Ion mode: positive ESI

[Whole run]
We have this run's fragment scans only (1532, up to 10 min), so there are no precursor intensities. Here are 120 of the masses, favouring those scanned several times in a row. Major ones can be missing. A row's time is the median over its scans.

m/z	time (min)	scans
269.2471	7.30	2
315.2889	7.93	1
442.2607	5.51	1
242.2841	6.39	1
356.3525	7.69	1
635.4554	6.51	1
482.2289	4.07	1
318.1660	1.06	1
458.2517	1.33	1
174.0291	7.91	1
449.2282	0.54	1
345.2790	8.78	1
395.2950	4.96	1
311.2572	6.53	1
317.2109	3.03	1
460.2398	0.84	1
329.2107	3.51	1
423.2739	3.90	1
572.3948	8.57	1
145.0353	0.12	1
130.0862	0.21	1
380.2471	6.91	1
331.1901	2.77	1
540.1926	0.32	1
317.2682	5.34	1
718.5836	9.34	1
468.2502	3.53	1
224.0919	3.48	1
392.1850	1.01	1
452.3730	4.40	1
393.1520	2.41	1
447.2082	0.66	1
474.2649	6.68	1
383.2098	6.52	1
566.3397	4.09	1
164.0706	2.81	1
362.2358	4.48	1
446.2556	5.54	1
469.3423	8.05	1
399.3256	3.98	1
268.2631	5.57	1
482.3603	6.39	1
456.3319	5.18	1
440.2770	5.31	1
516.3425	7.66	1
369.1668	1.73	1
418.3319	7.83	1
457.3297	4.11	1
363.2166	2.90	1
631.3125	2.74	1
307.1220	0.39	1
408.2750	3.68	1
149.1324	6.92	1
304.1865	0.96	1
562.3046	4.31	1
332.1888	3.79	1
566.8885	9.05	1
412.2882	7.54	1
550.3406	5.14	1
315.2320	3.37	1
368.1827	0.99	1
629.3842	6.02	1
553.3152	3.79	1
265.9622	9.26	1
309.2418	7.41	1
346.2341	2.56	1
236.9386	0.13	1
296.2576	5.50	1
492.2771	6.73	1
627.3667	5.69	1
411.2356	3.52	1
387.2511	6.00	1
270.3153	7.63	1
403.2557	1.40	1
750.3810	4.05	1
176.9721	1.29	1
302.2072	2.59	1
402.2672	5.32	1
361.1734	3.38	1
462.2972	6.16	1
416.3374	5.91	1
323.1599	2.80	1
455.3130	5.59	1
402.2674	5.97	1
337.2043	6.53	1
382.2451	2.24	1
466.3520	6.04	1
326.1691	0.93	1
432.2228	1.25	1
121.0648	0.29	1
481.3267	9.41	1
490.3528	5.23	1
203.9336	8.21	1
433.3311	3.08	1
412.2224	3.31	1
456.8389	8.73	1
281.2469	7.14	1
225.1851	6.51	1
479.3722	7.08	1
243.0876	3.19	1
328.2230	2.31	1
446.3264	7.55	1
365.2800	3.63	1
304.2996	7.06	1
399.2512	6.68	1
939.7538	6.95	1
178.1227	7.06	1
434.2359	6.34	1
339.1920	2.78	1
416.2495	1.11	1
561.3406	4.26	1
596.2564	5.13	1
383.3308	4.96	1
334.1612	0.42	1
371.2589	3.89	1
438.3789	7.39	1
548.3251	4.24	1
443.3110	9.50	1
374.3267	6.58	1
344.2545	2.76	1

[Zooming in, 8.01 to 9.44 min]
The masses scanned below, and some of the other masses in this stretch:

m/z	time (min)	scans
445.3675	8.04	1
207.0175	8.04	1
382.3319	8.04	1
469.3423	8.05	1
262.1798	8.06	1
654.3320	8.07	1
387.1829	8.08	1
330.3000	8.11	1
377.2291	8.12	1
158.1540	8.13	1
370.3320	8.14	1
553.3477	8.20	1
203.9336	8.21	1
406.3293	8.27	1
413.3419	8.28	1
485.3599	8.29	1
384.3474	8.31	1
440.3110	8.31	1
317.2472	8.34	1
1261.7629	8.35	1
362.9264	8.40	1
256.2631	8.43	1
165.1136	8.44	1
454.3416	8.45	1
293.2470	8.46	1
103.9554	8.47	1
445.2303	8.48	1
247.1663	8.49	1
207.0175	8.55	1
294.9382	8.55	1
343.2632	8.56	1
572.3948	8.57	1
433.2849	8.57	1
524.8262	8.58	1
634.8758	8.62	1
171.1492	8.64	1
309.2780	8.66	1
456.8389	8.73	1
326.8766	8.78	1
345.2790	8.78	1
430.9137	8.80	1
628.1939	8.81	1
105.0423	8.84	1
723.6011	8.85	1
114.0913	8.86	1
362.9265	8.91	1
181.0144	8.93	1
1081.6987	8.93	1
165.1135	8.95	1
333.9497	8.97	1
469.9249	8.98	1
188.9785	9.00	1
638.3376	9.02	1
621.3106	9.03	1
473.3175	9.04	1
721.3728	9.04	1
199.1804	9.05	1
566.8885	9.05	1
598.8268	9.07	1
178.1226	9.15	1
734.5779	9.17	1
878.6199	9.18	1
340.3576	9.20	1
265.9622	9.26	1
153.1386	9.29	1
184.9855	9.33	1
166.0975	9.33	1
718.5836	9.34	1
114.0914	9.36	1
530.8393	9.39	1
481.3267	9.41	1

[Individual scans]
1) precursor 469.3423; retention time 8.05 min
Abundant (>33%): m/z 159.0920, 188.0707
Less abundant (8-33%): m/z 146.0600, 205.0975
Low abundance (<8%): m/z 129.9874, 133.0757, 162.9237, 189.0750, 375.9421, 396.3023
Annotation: Likely formula C29H44N2O3 ([M+H]+, ion C29H45N2O3+). Class: Carboxylic acids and derivatives.
Peaks:
  205.0975 = C11H13N2O2+
  188.0707 = C11H10NO2+
  159.0920 = C10H11N2+
  146.0600 = C9H8NO+

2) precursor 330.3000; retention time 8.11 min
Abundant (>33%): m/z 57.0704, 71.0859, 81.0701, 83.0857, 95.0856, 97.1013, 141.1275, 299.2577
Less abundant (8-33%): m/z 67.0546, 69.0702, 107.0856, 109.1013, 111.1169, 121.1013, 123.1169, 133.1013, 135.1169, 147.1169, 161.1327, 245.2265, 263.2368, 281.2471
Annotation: Likely formula C19H36O3 ([M+NH4]+, ion C19H40NO3+).
Peaks:
  299.2577 = C18H35O3+ (CH5N lost)
  281.2471 = C18H33O2+
  263.2368 = C18H31O+
  245.2265 = C18H29+
  161.1327 = C12H17+
  147.1169 = C11H15+
  141.1275 = C9H17O+
  135.1169 = C10H15+
  133.1013 = C10H13+
  123.1169 = C9H15+
  121.1013 = C9H13+
  111.1169 = C8H15+
  109.1013 = C8H13+
  107.0856 = C8H11+
  97.1013 = C7H13+
  95.0856 = C7H11+
  83.0857 = C6H11+
  81.0701 = C6H9+
  71.0859 = C5H11+
  69.0702 = C5H9+
  67.0546 = C5H7+
  57.0704 = C4H9+

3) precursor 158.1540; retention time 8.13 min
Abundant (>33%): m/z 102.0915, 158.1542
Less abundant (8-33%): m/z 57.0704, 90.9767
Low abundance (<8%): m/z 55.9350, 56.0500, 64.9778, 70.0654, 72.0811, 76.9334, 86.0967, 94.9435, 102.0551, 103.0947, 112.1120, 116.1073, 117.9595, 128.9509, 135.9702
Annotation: Likely formula C9H19NO ([M+H]+, ion C9H20NO+).
Peaks:
  158.1542 = C9H20NO+ precursor
  112.1120 = C7H14N+ (C2H6O lost)
  102.0915 = C5H12NO+ (C4H8 lost)
  86.0967 = C5H12N+ (C4H8O lost)
  57.0704 = C4H9+

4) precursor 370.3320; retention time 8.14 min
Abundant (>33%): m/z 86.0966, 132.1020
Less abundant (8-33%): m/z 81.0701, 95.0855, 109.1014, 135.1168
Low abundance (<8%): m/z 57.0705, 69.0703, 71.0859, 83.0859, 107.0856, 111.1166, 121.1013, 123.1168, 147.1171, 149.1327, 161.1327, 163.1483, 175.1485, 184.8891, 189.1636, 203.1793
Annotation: Likely formula C22H43NO3 ([M+H]+, ion C22H44NO3+). Class: Carboxylic acids and derivatives.
Peaks:
  203.1793 = C15H23+
  189.1636 = C14H21+
  175.1485 = C13H19+
  163.1483 = C12H19+
  161.1327 = C12H17+
  149.1327 = C11H17+
  147.1171 = C11H15+
  135.1168 = C10H15+
  132.1020 = C6H14NO2+
  123.1168 = C9H15+
  121.1013 = C9H13+
  111.1166 = C8H15+
  109.1014 = C8H13+
  107.0856 = C8H11+
  95.0855 = C7H11+
  86.0966 = C5H12N+
  83.0859 = C6H11+
  81.0701 = C6H9+
  71.0859 = C5H11+
  69.0703 = C5H9+
  57.0705 = C4H9+

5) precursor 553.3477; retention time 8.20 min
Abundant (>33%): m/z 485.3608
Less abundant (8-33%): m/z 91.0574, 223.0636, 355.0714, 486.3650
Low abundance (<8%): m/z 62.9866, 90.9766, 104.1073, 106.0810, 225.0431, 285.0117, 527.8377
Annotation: Likely siloxane background ion. A better scan would help confirm this.

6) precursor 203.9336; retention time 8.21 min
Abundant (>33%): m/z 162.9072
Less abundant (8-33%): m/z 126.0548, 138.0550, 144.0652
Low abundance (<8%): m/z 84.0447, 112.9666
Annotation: Likely inorganic or metal-containing ion. A better scan would help confirm this.

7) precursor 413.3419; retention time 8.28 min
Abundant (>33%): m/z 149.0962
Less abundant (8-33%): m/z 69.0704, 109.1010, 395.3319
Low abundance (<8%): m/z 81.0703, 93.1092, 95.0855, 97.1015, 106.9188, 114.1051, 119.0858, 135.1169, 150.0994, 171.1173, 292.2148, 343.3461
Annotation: Ion formula C28H45O2+; adduct and structure open.
Peaks:
  395.3319 = C28H43O+ (H2O lost)
  171.1173 = C13H15+
  149.0962 = C10H13O+
  135.1169 = C10H15+
  119.0858 = C9H11+
  109.1010 = C8H13+
  97.1015 = C7H13+
  95.0855 = C7H11+
  81.0703 = C6H9+
  69.0704 = C5H9+

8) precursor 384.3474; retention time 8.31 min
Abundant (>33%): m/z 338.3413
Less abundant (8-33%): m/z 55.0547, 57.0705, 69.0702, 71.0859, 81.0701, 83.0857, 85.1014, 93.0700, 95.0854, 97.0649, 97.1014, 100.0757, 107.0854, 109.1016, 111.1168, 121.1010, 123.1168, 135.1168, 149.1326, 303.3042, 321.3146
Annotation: Likely formula C23H45NO3 ([M+H]+, ion C23H46NO3+).
Structure candidates for C23H45NO3 [M+H]+, most likely first:
  23-amino-23-oxotricosanoic acid, NC(=O)CCCCCCCCCCCCCCCCCCCCCC(=O)O (0.14)
  something else (0.86)
Peaks:
  338.3413 = C22H44NO+ (CH2O2 lost)
  321.3146 = C22H41O+ (CH5NO2 lost)
  303.3042 = C22H39+
  149.1326 = C11H17+
  135.1168 = C10H15+
  123.1168 = C9H15+
  121.1010 = C9H13+
  111.1168 = C8H15+
  109.1016 = C8H13+
  107.0854 = C8H11+
  100.0757 = C5H10NO+
  97.1014 = C7H13+
  97.0649 = C6H9O+
  95.0854 = C7H11+
  93.0700 = C7H9+
  85.1014 = C6H13+
  83.0857 = C6H11+
  81.0701 = C6H9+
  71.0859 = C5H11+
  69.0702 = C5H9+
  57.0705 = C4H9+
  55.0547 = C4H7+

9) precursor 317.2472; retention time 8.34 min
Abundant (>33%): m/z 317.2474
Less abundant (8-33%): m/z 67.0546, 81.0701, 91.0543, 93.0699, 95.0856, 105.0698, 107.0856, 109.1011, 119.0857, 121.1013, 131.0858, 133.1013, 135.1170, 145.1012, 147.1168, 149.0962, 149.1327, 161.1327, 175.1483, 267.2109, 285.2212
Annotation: Level 3: related to FA 20:5 ethyl ester, with -CH2 (-14.0157 Da). Likely C21H32O2, observed as [M+H]+. Reads as one CH2 fewer (demethylated form or lower homolog).
Peaks:
  317.2474 = C21H33O2+ precursor
  285.2212 = C20H29O+ (CH4O lost)
  267.2109 = C20H27+
  175.1483 = C13H19+
  161.1327 = C12H17+
  149.1327 = C11H17+
  149.0962 = C10H13O+
  147.1168 = C11H15+
  145.1012 = C11H13+
  135.1170 = C10H15+
  133.1013 = C10H13+
  131.0858 = C10H11+
  121.1013 = C9H13+
  119.0857 = C9H11+
  109.1011 = C8H13+
  107.0856 = C8H11+
  105.0698 = C8H9+
  95.0856 = C7H11+
  93.0699 = C7H9+
  91.0543 = C7H7+
  81.0701 = C6H9+
  67.0546 = C5H7+

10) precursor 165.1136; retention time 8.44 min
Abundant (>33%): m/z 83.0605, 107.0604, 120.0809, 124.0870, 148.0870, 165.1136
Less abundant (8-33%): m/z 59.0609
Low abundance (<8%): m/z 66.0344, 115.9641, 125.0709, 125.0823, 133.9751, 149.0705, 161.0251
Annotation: Ion formula C8H13N4+; adduct and structure open.
Peaks:
  165.1136 = C8H13N4+ precursor
  148.0870 = C8H10N3+ (NH3 lost)
  124.0870 = C6H10N3+ (C2H3N lost)
  107.0604 = C6H7N2+ (C2H6N2 lost)
  83.0605 = C4H7N2+ (C4H6N2 lost)
  59.0609 = C2H7N2+

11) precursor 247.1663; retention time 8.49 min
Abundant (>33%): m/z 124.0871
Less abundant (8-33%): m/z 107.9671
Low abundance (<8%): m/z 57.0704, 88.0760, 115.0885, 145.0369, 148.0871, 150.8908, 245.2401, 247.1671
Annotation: Ion formula C12H19N6+; adduct and structure open.
Peaks:
  247.1671 = C12H19N6+ precursor
  124.0871 = C6H10N3+

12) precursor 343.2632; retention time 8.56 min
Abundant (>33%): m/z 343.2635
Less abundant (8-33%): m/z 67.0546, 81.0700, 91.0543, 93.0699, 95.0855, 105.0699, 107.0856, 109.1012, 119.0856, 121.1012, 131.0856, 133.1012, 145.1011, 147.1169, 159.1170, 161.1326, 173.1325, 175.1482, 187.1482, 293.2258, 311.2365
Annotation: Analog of FA 20:5 ethyl ester; mass difference +12.0000, +C. Ion C23H35O2+, neutral C23H34O2. The link is tentative.
Peaks:
  343.2635 = C23H35O2+ precursor
  187.1482 = C14H19+
  175.1482 = C13H19+
  173.1325 = C13H17+
  161.1326 = C12H17+
  159.1170 = C12H15+
  147.1169 = C11H15+
  145.1011 = C11H13+
  133.1012 = C10H13+
  131.0856 = C10H11+
  121.1012 = C9H13+
  119.0856 = C9H11+
  109.1012 = C8H13+
  107.0856 = C8H11+
  105.0699 = C8H9+
  95.0855 = C7H11+
  93.0699 = C7H9+
  91.0543 = C7H7+
  81.0700 = C6H9+
  67.0546 = C5H7+

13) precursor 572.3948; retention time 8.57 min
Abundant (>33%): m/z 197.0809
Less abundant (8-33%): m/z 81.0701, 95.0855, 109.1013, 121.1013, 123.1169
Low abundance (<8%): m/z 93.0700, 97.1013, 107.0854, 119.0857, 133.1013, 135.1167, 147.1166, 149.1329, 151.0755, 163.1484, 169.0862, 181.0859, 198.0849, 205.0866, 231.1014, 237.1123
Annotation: Likely formula C34H50O6 ([M+NH4]+, ion C34H54NO6+).
Peaks:
  237.1123 = C13H17O4+
  231.1014 = C14H15O3+
  197.0809 = C10H13O4+
  181.0859 = C10H13O3+
  169.0862 = C9H13O3+
  163.1484 = C12H19+
  151.0755 = C9H11O2+
  149.1329 = C11H17+
  135.1167 = C10H15+
  133.1013 = C10H13+
  123.1169 = C9H15+
  121.1013 = C9H13+
  119.0857 = C9H11+
  109.1013 = C8H13+
  107.0854 = C8H11+
  97.1013 = C7H13+
  95.0855 = C7H11+
  93.0700 = C7H9+
  81.0701 = C6H9+

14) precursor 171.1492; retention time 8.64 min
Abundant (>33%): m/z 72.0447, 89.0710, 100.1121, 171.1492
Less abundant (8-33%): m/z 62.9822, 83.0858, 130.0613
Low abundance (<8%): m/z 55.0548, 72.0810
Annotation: Likely formula C9H18N2O ([M+H]+, ion C9H19N2O+).
Peaks:
  171.1492 = C9H19N2O+ precursor
  100.1121 = C6H14N+ (C3H5NO lost)
  89.0710 = C3H9N2O+ (C6H10 lost)
  83.0858 = C6H11+ (C3H8N2O lost)
  72.0447 = C3H6NO+ (C6H13N lost)
  55.0548 = C4H7+

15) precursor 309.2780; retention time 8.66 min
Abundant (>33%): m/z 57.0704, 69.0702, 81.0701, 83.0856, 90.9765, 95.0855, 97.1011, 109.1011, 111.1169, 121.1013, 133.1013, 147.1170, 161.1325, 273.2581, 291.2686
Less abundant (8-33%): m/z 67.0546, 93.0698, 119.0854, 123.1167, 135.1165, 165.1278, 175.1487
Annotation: Ion formula C20H37O2+; adduct and structure open. Class: Fatty Acyls.
Peaks:
  291.2686 = C20H35O+ (H2O lost)
  273.2581 = C20H33+ (2 H2O lost)
  165.1278 = C11H17O+
  161.1325 = C12H17+
  147.1170 = C11H15+
  135.1165 = C10H15+
  133.1013 = C10H13+
  123.1167 = C9H15+
  121.1013 = C9H13+
  119.0854 = C9H11+
  111.1169 = C8H15+
  109.1011 = C8H13+
  97.1011 = C7H13+
  95.0855 = C7H11+
  93.0698 = C7H9+
  83.0856 = C6H11+
  81.0701 = C6H9+
  69.0702 = C5H9+
  67.0546 = C5H7+
  57.0704 = C4H9+

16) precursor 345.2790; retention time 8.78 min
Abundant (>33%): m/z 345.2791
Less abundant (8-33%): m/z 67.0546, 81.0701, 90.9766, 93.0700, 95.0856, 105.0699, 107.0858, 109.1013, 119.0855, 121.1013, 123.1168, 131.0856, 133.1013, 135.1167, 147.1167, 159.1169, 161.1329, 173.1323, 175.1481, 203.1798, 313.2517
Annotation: Ion formula C23H37O2+; adduct and structure open.
Peaks:
  345.2791 = C23H37O2+ precursor
  313.2517 = C22H33O+ (CH4O lost)
  203.1798 = C15H23+
  175.1481 = C13H19+
  173.1323 = C13H17+
  161.1329 = C12H17+
  159.1169 = C12H15+
  147.1167 = C11H15+
  135.1167 = C10H15+
  133.1013 = C10H13+
  131.0856 = C10H11+
  123.1168 = C9H15+
  121.1013 = C9H13+
  119.0855 = C9H11+
  109.1013 = C8H13+
  107.0858 = C8H11+
  105.0699 = C8H9+
  95.0856 = C7H11+
  93.0700 = C7H9+
  81.0701 = C6H9+
  67.0546 = C5H7+

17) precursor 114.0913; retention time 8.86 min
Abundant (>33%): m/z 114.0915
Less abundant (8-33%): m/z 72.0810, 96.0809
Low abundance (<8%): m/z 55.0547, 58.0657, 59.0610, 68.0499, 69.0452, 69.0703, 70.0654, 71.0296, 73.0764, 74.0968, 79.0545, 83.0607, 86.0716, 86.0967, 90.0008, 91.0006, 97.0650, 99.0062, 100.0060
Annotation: Ion formula C6H12NO+; adduct and structure open.
Peaks:
  114.0915 = C6H12NO+ precursor
  97.0650 = C6H9O+ (NH3 lost)
  96.0809 = C6H10N+ (H2O lost)
  86.0967 = C5H12N+ (CO lost)
  79.0545 = C6H7+ (H2O + NH3 lost)
  72.0810 = C4H10N+ (C2H2O lost)
  70.0654 = C4H8N+ (C2H4O lost)
  69.0703 = C5H9+ (CH3NO lost)
  68.0499 = C4H6N+ (C2H6O lost)
  58.0657 = C3H8N+ (C3H4O lost)
  55.0547 = C4H7+ (C2H5NO lost)

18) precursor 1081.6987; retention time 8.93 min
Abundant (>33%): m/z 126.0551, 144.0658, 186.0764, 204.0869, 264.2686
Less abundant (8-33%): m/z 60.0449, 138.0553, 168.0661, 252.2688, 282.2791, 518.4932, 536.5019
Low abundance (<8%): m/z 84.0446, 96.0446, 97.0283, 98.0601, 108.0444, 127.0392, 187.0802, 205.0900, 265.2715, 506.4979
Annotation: Ion formula C54H101N2O19+; adduct and structure open. Class: Sphingolipids.
Peaks:
  518.4932 = C34H64NO2+
  282.2791 = C18H36NO+
  264.2686 = C18H34N+
  252.2688 = C17H34N+
  204.0869 = C8H14NO5+
  186.0764 = C8H12NO4+
  168.0661 = C8H10NO3+
  144.0658 = C6H10NO3+
  138.0553 = C7H8NO2+
  126.0551 = C6H8NO2+
  96.0446 = C5H6NO+
  60.0449 = C2H6NO+

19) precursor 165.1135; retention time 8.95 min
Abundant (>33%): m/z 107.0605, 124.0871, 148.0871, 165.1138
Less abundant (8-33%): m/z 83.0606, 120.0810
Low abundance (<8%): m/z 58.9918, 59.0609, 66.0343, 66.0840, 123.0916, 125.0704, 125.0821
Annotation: Ion formula C8H13N4+; adduct and structure open.
Peaks:
  165.1138 = C8H13N4+ precursor
  148.0871 = C8H10N3+ (NH3 lost)
  125.0821 = C5H9N4+ (C3H4 lost)
  124.0871 = C6H10N3+ (C2H3N lost)
  107.0605 = C6H7N2+ (C2H6N2 lost)
  83.0606 = C4H7N2+ (C4H6N2 lost)
  59.0609 = C2H7N2+

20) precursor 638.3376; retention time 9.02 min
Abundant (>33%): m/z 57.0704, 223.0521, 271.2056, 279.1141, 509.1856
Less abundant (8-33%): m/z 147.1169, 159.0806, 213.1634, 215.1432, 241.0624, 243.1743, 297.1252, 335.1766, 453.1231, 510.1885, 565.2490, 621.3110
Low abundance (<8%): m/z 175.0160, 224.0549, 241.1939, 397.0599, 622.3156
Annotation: Tentatively CC(C)(C)c1ccc(OP2OCC3(CO2)COP(=O)(Oc2ccc(C(C)(C)C)cc2C(C)(C)C)OC3)c(C(C)(C)C)c1 (C33H50O7P2, [M+NH4]+).
Structure candidates for C33H50O7P2 [M+NH4]+, most likely first:
  CC(C)(C)c1ccc(OP2OCC3(CO2)COP(=O)(Oc2ccc(C(C)(C)C)cc2C(C)(C)C)OC3)c(C(C)(C)C)c1 (0.55)
  something else (0.45)
Peaks:
  621.3110 = C33H51O7P2+ (NH3 lost)
  565.2490 = C29H43O7P2+ (C4H11N lost)
  509.1856 = C25H35O7P2+
  453.1231 = C21H27O7P2+
  397.0599 = C17H19O7P2+
  297.1252 = C15H22O4P+
  279.1141 = C15H20O3P+
  271.2056 = C19H27O+
  243.1743 = C17H23O+
  241.1939 = C18H25+
  241.0624 = C11H14O4P+
  223.0521 = C11H12O3P+
  215.1432 = C15H19O+
  213.1634 = C16H21+
  175.0160 = C6H8O4P+
  159.0806 = C11H11O+
  147.1169 = C11H15+
  57.0704 = C4H9+

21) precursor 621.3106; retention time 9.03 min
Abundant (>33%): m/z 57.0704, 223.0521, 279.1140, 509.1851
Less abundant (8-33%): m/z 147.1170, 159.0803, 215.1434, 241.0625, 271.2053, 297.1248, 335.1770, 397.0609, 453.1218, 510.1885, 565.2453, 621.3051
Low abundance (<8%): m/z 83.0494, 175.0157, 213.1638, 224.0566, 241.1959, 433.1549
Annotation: Appears at about the same time as scan 20, and together they fit one molecule, C33H50O7P2, as [M+NH4]+ there and [M+H]+ here. That would make the ion C33H51O7P2+.
Peaks:
  621.3051 = C33H51O7P2+ precursor
  509.1851 = C25H35O7P2+
  453.1218 = C21H27O7P2+
  335.1770 = C19H28O3P+
  297.1248 = C15H22O4P+
  279.1140 = C15H20O3P+
  271.2053 = C19H27O+
  241.0625 = C11H14O4P+
  223.0521 = C11H12O3P+
  215.1434 = C15H19O+
  213.1638 = C16H21+
  175.0157 = C6H8O4P+
  159.0803 = C11H11O+
  147.1170 = C11H15+
  83.0494 = C5H7O+
  57.0704 = C4H9+

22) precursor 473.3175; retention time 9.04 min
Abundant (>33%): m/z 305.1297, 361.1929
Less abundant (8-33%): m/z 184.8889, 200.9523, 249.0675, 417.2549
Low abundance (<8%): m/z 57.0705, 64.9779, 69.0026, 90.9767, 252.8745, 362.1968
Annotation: Likely formula C29H45O3P ([M+H]+, ion C29H46O3P+). Class: Benzene and substituted derivatives.
Structure candidates for C29H45O3P [M+H]+, most likely first:
  CC(C)(C)c1ccc(OP(C)(=O)Oc2ccc(C(C)(C)C)cc2C(C)(C)C)c(C(C)(C)C)c1 (0.25)
  bis(2,4-ditert-butylphenyl) methyl phosphite, COP(Oc1ccc(C(C)(C)C)cc1C(C)(C)C)Oc1ccc(C(C)(C)C)cc1C(C)(C)C (0.14)
  Cc1cc(C(C)(C)C)c(OP(O)Oc2ccc(C(C)(C)C)cc2C(C)(C)C)c(C(C)(C)C)c1 (0.11)
  something else (0.50)
Peaks:
  417.2549 = C25H38O3P+ (C4H8 lost)
  361.1929 = C21H30O3P+
  305.1297 = C17H22O3P+
  249.0675 = C13H14O3P+

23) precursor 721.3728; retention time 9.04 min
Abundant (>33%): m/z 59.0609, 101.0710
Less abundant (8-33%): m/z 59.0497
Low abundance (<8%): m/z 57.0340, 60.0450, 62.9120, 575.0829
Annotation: Fragments with one fitting formula: 101.0710 C4H9N2O+, 60.0450 C2H6NO+, 59.0609 C2H7N2+, 59.0497 C3H7O+.

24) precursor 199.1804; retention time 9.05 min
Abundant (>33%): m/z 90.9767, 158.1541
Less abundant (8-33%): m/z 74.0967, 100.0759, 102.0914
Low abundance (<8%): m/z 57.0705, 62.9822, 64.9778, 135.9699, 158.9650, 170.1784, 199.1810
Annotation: Best ion formula, uncertain: C11H23N2O+.
Peaks:
  199.1810 = C11H23N2O+ precursor
  158.1541 = C9H20NO+ (C2H3N lost)
  102.0914 = C5H12NO+ (C6H11N lost)
  100.0759 = C5H10NO+ (C6H13N lost)
  74.0967 = C4H12N+

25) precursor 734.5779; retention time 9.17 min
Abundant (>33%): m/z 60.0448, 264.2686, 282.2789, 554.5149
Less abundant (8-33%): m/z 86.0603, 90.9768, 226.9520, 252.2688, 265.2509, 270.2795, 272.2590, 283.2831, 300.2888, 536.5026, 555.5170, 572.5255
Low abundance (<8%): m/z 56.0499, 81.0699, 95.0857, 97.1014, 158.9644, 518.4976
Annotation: Likely formula C40H79NO10 ([M+H]+, ion C40H80NO10+). Class: Sphingolipids.
Peaks:
  572.5255 = C34H70NO5+
  554.5149 = C34H68NO4+
  536.5026 = C34H66NO3+
  300.2888 = C18H38NO2+
  282.2789 = C18H36NO+
  272.2590 = C16H34NO2+
  270.2795 = C17H36NO+
  264.2686 = C18H34N+
  252.2688 = C17H34N+
  86.0603 = C4H8NO+
  81.0699 = C6H9+
  60.0448 = C2H6NO+

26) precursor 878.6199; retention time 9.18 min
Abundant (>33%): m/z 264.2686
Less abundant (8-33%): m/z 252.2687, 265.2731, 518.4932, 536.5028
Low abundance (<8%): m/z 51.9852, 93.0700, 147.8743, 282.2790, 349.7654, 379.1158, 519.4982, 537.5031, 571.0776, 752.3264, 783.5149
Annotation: A weak lead: Hex2Cer 34:1;O3, C46H87NO14, [M+H]+.
Peaks:
  536.5028 = C34H66NO3+
  518.4932 = C34H64NO2+
  264.2686 = C18H34N+
  252.2687 = C17H34N+

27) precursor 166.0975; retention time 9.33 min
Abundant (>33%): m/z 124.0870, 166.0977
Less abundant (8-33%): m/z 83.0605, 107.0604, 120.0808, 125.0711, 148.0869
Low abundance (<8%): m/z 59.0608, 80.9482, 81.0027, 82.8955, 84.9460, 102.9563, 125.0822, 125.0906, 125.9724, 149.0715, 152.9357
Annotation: Likely formula C8H11N3O ([M+H]+, ion C8H12N3O+).
Structure candidates for C8H11N3O [M+H]+, most likely first:
  N-(2,4-diaminophenyl)acetamide, CC(=O)Nc1ccc(N)cc1N (0.11)
  something else (0.89)
Peaks:
  166.0977 = C8H12N3O+ precursor
  148.0869 = C8H10N3+ (H2O lost)
  125.0711 = C6H9N2O+ (C2H3N lost)
  124.0870 = C6H10N3+ (C2H2O lost)
  107.0604 = C6H7N2+ (C2H5NO lost)
  83.0605 = C4H7N2+ (C4H5NO lost)

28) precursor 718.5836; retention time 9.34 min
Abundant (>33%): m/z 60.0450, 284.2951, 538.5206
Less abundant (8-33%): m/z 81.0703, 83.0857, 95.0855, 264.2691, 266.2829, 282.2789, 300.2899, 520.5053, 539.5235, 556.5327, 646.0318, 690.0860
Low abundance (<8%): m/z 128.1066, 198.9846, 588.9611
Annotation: Lipid HexCer 34:0;O3 (C40H79NO9, [M+H]+); chains and positions are not fixed.
Peaks:
  556.5327 = C34H70NO4+
  538.5206 = C34H68NO3+
  300.2899 = C18H38NO2+
  284.2951 = C18H38NO+
  282.2789 = C18H36NO+
  266.2829 = C18H36N+
  264.2691 = C18H34N+
  128.1066 = C7H14NO+
  95.0855 = C7H11+
  83.0857 = C6H11+
  81.0703 = C6H9+
  60.0450 = C2H6NO+

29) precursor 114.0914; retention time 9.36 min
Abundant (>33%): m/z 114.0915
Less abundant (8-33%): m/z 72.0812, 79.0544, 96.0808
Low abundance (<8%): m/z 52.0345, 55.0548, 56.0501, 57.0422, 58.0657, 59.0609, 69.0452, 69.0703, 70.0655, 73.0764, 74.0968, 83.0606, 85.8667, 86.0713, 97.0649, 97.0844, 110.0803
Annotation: Ion formula C6H12NO+; adduct and structure open.
Peaks:
  114.0915 = C6H12NO+ precursor
  97.0649 = C6H9O+ (NH3 lost)
  96.0808 = C6H10N+ (H2O lost)
  79.0544 = C6H7+ (H2O + NH3 lost)
  72.0812 = C4H10N+ (C2H2O lost)
  70.0655 = C4H8N+ (C2H4O lost)
  69.0703 = C5H9+ (CH3NO lost)
  58.0657 = C3H8N+ (C3H4O lost)
  56.0501 = C3H6N+ (C3H6O lost)
  55.0548 = C4H7+ (C2H5NO lost)

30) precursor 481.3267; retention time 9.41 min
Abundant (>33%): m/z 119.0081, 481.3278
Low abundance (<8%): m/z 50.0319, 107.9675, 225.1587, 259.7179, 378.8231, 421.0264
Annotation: Candidate ion formulas, none certain: C26H45N2O6+ 0.12.

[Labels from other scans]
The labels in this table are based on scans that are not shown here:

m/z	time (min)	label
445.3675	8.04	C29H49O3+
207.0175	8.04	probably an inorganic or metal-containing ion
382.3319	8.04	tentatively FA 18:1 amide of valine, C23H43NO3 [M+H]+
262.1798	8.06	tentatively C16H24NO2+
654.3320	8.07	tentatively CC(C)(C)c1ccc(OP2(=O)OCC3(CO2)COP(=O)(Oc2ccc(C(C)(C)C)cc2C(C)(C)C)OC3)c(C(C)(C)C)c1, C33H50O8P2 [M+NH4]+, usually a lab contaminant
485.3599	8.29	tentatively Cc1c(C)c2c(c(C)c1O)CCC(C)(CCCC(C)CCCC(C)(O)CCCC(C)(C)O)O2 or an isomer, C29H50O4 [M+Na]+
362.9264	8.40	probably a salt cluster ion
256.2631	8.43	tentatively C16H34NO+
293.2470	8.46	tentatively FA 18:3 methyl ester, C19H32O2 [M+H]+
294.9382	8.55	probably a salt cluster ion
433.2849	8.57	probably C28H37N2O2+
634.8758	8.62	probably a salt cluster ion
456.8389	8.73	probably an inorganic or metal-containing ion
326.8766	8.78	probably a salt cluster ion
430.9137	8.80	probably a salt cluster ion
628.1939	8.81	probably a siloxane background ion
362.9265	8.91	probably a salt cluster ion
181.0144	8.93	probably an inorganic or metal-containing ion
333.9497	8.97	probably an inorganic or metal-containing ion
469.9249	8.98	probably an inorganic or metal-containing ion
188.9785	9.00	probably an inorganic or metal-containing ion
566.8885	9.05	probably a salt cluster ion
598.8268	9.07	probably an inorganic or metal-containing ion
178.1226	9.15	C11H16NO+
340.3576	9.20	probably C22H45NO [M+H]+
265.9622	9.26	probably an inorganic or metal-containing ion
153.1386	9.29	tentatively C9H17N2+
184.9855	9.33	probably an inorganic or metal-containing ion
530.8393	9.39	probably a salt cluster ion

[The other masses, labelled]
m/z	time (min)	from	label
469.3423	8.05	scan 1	probably C29H44N2O3 [M+H]+
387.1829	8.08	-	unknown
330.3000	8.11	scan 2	probably C19H36O3 [M+NH4]+
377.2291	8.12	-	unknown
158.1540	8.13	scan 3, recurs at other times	probably C9H19NO [M+H]+ (perhaps background, or a peak's tail)
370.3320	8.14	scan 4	probably C22H43NO3 [M+H]+
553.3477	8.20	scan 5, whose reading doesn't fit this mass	unknown
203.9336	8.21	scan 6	probably an inorganic or metal-containing ion
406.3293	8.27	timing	probably [M+Na]+ of the molecule that gives 384.3474 (C23H45NO3)
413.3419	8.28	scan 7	C28H45O2+
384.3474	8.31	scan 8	probably C23H45NO3 [M+H]+
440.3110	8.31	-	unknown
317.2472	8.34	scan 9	probably C21H32O2 [M+H]+
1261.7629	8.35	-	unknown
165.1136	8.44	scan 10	C8H13N4+
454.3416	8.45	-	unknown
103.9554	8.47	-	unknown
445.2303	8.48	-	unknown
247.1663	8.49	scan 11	C12H19N6+
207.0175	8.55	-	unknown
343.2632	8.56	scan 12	C23H35O2+
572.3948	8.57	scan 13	probably C34H50O6 [M+NH4]+
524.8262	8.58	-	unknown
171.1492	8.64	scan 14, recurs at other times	probably C9H18N2O [M+H]+ (perhaps background, or a peak's tail)
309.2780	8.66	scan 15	C20H37O2+
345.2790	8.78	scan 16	C23H37O2+
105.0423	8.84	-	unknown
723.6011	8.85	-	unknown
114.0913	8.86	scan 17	C6H12NO+
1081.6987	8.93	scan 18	C54H101N2O19+
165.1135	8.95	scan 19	C8H13N4+
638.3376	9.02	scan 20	tentatively CC(C)(C)c1ccc(OP2OCC3(CO2)COP(=O)(Oc2ccc(C(C)(C)C)cc2C(C)(C)C)OC3)c(C(C)(C)C)c1, C33H50O7P2 [M+NH4]+, usually a lab contaminant
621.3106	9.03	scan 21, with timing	probably [M+H]+ of the molecule that gives 638.3376 (C33H50O7P2), usually a lab contaminant
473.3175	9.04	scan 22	probably C29H45O3P [M+H]+
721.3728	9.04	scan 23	unknown
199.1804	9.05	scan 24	tentatively C11H23N2O+
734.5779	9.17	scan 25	probably C40H79NO10 [M+H]+
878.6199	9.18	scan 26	tentatively Hex2Cer 34:1;O3, C46H87NO14 [M+H]+
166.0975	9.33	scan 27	probably C8H11N3O [M+H]+
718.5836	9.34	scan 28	HexCer 34:0;O3, C40H79NO9 [M+H]+
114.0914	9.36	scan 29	C6H12NO+
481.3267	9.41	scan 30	unknown

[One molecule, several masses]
- At 8.31 min, 2 masses probably come from one molecule, C23H45NO3: 384.3474 [M+H]+ and 406.3293 [M+Na]+.
- At 9.02 min, 2 masses probably come from one molecule, tentatively CC(C)(C)c1ccc(OP2OCC3(CO2)COP(=O)(Oc2ccc(C(C)(C)C)cc2C(C)(C)C)OC3)c(C(C)(C)C)c1 (C33H50O7P2), usually a lab contaminant: 638.3376 [M+NH4]+ and 621.3106 [M+H]+.